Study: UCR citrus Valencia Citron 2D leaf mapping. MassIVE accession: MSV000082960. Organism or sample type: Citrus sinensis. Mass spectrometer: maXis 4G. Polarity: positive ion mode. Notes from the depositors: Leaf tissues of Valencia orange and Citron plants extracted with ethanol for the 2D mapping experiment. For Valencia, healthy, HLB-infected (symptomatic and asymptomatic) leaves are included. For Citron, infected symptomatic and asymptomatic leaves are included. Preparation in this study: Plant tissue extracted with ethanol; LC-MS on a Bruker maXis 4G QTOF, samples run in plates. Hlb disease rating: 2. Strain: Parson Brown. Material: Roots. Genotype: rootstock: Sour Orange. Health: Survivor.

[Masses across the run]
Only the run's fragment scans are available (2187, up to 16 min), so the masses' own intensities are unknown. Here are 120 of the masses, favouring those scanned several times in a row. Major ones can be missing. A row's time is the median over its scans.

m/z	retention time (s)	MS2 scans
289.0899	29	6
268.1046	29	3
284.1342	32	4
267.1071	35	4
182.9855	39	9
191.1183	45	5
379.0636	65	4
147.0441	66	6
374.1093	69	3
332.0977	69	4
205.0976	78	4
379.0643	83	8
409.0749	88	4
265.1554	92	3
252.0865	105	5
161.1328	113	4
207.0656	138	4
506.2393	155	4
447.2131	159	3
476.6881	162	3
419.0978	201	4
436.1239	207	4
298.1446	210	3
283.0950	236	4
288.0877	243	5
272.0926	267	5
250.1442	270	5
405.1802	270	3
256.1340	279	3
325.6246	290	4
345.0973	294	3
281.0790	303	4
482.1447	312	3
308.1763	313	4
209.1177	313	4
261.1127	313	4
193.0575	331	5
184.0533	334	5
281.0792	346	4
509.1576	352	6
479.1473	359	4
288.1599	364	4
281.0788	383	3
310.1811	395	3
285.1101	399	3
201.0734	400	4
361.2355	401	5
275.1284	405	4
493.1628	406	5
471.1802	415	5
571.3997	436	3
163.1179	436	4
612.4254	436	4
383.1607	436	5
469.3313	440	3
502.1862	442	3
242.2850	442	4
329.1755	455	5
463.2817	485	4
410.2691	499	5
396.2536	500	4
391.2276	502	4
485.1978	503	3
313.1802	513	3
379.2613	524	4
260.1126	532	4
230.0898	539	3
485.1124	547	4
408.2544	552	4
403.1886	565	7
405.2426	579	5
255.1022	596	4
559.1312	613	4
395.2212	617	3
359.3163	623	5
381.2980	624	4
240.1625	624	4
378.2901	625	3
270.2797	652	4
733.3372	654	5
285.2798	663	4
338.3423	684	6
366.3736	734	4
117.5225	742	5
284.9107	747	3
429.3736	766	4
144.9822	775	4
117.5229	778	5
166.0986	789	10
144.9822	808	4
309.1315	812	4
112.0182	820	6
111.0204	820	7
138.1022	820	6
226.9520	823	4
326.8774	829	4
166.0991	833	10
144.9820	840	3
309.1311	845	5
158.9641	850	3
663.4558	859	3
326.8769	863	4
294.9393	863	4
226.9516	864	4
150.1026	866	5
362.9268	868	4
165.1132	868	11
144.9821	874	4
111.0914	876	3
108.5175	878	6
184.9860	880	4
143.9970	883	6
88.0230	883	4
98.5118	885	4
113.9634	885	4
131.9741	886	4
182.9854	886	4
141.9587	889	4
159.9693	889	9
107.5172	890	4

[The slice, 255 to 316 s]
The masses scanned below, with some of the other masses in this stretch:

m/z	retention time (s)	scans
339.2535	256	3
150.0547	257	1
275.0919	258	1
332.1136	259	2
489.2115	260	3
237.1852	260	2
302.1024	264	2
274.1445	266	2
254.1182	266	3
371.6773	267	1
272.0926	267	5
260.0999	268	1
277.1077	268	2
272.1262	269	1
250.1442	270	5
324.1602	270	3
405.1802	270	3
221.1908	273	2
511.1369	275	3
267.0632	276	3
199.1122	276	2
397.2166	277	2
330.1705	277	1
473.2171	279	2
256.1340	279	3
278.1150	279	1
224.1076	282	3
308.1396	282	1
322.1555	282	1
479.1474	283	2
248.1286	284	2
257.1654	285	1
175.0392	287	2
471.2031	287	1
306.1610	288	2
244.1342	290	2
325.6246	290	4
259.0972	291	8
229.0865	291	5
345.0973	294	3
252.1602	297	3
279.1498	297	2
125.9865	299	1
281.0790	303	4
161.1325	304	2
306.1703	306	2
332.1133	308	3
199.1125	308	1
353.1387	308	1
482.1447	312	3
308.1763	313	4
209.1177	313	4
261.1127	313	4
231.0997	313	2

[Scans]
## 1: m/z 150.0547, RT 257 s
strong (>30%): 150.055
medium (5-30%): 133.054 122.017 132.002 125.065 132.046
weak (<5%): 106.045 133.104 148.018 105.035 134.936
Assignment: Ion formula probably C8H8NO2+. This scan alone may not settle the call.

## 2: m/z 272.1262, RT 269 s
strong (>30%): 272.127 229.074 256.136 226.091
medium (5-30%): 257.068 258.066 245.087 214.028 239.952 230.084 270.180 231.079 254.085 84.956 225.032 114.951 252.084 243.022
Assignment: Ion formula C14H19NNaO3+; adduct and structure open. This ion alone may not settle the call.

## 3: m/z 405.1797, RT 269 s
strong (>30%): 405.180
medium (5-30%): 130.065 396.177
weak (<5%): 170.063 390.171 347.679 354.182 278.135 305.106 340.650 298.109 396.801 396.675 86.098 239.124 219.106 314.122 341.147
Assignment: Ion formula probably C22H26N2NaO4+.

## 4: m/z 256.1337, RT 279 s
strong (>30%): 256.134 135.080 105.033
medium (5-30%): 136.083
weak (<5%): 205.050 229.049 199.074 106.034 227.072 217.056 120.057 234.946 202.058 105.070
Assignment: Ion formula C16H18NO2+; adduct and structure open. Confidence 1.00. Likely class: Benzene and substituted derivatives.
Fragment ions: 105.033 C7H5O+; 135.080 C9H11O+; 256.134 precursor

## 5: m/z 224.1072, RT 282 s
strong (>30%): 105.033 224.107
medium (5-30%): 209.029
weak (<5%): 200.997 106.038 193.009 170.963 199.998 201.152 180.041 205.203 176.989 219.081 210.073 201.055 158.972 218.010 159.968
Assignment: Ion formula C15H14NO+; adduct and structure open. This scan alone may not settle the call. Confidence 0.98.
Fragment ions: 105.033 C7H5O+; 224.107 precursor

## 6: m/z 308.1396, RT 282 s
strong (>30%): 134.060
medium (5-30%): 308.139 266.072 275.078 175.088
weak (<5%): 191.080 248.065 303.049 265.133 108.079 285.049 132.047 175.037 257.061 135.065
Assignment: C18H18N3O2+; most likely C18H17N3O2 as [M+H]+. No structure assigned. Confidence 0.95.
Fragment ions: 134.060 C8H8NO+; 308.139 precursor
Chance of each structure for C18H17N3O2 [M+H]+: Anitrazafen, COc1ccc(-c2nnc(C)nc2-c2ccc(OC)cc2)cc1, p=0.37; CNc1ccccc1C(=O)NCC(=O)c1c[nH]c2ccccc12 (in silico), p=0.07; none of these, p=0.56

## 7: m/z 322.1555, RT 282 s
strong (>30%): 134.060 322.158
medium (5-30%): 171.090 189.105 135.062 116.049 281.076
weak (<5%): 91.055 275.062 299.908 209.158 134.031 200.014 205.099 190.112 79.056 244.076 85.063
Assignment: Small ions: 116.049 C8H6N+. Candidate ion formulas, none certain: C19H20N3O2+, score 0.27.

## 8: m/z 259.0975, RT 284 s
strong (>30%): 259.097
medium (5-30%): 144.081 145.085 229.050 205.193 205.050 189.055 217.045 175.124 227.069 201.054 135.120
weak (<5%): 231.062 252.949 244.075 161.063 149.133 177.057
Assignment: Ion formula C15H15O4+; adduct and structure open. This scan alone may not settle the call.

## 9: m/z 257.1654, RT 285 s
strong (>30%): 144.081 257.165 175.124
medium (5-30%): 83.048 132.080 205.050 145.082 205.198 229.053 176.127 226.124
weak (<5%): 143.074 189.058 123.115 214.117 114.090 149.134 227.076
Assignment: Small ions: 144.081 C10H10N+, 132.080 C9H10N+. Candidate ion formulas, none certain: C16H21N2O+, score 0.46.

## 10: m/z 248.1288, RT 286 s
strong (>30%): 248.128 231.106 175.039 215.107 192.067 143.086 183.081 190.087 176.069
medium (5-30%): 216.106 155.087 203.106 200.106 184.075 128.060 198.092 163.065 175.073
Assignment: Ion formula C14H18NO3+; adduct and structure open.

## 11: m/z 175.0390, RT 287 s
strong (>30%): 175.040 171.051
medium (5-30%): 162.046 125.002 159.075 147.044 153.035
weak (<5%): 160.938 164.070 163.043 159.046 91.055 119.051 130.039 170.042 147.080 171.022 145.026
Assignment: Ion formula C10H7O3+; adduct and structure open. This scan alone may not settle the call.

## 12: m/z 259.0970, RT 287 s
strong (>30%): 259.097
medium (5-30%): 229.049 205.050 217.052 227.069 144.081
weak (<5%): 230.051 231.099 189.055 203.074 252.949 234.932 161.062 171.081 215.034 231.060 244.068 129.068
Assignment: Ion formula C15H15O4+; adduct and structure open.

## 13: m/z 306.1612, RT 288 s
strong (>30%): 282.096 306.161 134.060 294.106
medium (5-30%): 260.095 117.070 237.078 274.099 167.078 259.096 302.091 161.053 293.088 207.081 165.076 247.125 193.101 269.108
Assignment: Ion formula probably C19H20N3O+. This scan alone may not settle the call.

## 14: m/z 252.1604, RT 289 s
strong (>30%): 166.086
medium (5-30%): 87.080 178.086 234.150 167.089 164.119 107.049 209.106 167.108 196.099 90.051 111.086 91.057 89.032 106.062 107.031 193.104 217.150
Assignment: C14H22NO3+; most likely C14H21NO3 as [M+H]+. No structure assigned. Confidence 0.87. Likely class: Phenol ethers.
Fragment ions: 87.080 C5H11O+; 107.049 C7H7O+; 166.086 C9H12NO2+ (C5H10O lost); 167.108 C10H15O2+ (C4H7NO lost); 178.086 C10H12NO2+ (C4H10O lost); 234.150 C14H20NO2+ (H2O lost)

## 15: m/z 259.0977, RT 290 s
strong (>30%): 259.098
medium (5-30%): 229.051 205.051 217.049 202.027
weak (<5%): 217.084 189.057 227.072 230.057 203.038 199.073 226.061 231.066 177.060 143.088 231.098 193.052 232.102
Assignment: Ion formula C15H15O4+; adduct and structure open.

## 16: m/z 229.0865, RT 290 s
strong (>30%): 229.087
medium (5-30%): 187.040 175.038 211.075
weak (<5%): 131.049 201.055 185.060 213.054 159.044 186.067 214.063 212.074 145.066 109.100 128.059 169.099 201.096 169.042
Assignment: Ion formula C14H13O3+; adduct and structure open.

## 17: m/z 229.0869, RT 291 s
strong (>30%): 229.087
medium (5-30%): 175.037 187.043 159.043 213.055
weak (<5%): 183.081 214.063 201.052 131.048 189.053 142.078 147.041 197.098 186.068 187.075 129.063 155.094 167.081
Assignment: Ion formula C14H13O3+; adduct and structure open. This scan alone may not settle the call.

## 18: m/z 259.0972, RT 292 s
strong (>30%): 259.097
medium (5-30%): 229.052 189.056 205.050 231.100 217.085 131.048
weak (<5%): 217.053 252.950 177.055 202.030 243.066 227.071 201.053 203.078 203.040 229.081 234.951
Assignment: Ion formula C15H15O4+; adduct and structure open.

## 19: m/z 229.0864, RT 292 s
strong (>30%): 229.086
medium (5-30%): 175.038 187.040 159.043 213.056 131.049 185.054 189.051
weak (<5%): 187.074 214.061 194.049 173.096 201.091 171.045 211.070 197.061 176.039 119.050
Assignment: Ion formula C14H13O3+; adduct and structure open. This scan alone may not settle the call.

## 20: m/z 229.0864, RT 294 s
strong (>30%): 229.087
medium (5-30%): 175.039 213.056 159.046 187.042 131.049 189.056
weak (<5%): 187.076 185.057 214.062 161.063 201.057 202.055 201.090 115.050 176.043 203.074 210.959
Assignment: Ion formula C14H13O3+; adduct and structure open. This scan alone may not settle the call.

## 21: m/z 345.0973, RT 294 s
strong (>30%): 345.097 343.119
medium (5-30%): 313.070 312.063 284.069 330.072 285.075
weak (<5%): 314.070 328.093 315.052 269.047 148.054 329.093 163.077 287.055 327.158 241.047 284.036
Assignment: Ion formula C18H17O7+; adduct and structure open. This scan alone may not settle the call.

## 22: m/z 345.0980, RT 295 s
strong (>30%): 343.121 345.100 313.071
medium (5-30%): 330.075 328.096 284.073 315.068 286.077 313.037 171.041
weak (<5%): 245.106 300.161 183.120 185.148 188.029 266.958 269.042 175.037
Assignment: Mass differences fit CH4O to 313.071. Small ions: 171.041 C6H7N2O4+.

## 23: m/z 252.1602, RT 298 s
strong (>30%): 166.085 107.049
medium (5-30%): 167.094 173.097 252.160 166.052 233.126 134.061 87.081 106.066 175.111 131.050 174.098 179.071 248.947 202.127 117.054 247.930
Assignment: C14H22NO3+; most likely C14H21NO3 as [M+H]+. No structure assigned. Some main peaks are unassigned, so the spectrum may be mixed.

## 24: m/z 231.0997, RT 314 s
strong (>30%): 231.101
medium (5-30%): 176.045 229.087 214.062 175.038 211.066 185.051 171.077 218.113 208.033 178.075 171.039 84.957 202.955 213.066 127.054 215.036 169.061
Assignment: Ion formula C12H16NaO3+; adduct and structure open. This ion alone may not settle the call.

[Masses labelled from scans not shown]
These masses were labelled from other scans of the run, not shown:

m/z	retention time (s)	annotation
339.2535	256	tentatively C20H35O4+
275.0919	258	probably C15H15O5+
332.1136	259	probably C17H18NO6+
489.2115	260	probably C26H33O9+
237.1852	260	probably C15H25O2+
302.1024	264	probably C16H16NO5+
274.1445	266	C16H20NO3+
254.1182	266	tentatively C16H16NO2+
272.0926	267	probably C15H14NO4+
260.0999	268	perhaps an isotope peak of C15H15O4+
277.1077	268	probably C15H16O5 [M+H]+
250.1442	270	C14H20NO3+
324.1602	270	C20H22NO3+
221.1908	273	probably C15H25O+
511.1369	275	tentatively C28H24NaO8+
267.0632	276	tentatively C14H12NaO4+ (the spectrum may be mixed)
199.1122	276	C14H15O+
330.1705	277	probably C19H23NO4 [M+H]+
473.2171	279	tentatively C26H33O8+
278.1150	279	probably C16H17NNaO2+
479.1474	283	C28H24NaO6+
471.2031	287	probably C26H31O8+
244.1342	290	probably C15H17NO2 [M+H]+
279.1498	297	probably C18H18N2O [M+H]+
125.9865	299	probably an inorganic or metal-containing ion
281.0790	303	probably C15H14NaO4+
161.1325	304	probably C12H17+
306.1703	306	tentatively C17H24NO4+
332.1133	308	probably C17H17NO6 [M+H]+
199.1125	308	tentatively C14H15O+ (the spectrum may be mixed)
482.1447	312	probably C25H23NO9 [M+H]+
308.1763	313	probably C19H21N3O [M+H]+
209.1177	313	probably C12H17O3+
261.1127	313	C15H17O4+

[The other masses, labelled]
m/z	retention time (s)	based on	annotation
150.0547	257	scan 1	tentatively C8H8NO2+
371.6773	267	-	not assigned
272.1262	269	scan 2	probably C14H19NNaO3+
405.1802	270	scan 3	tentatively C22H26N2NaO4+
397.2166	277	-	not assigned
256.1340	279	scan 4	C16H18NO2+
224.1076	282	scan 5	probably C15H14NO+
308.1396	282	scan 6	probably C18H17N3O2 [M+H]+
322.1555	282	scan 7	not assigned
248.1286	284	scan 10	probably C14H18NO3+
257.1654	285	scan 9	not assigned
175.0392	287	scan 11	probably C10H7O3+
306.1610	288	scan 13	tentatively C19H20N3O+
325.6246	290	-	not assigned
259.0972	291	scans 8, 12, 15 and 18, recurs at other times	probably C15H15O4+ (perhaps background, or a peak's tail)
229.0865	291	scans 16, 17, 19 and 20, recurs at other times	probably C14H13O3+ (perhaps background, or a peak's tail)
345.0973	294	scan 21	probably C18H17O7+
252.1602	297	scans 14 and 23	probably C14H21NO3 [M+H]+
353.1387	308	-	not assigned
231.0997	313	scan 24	probably C12H16NaO3+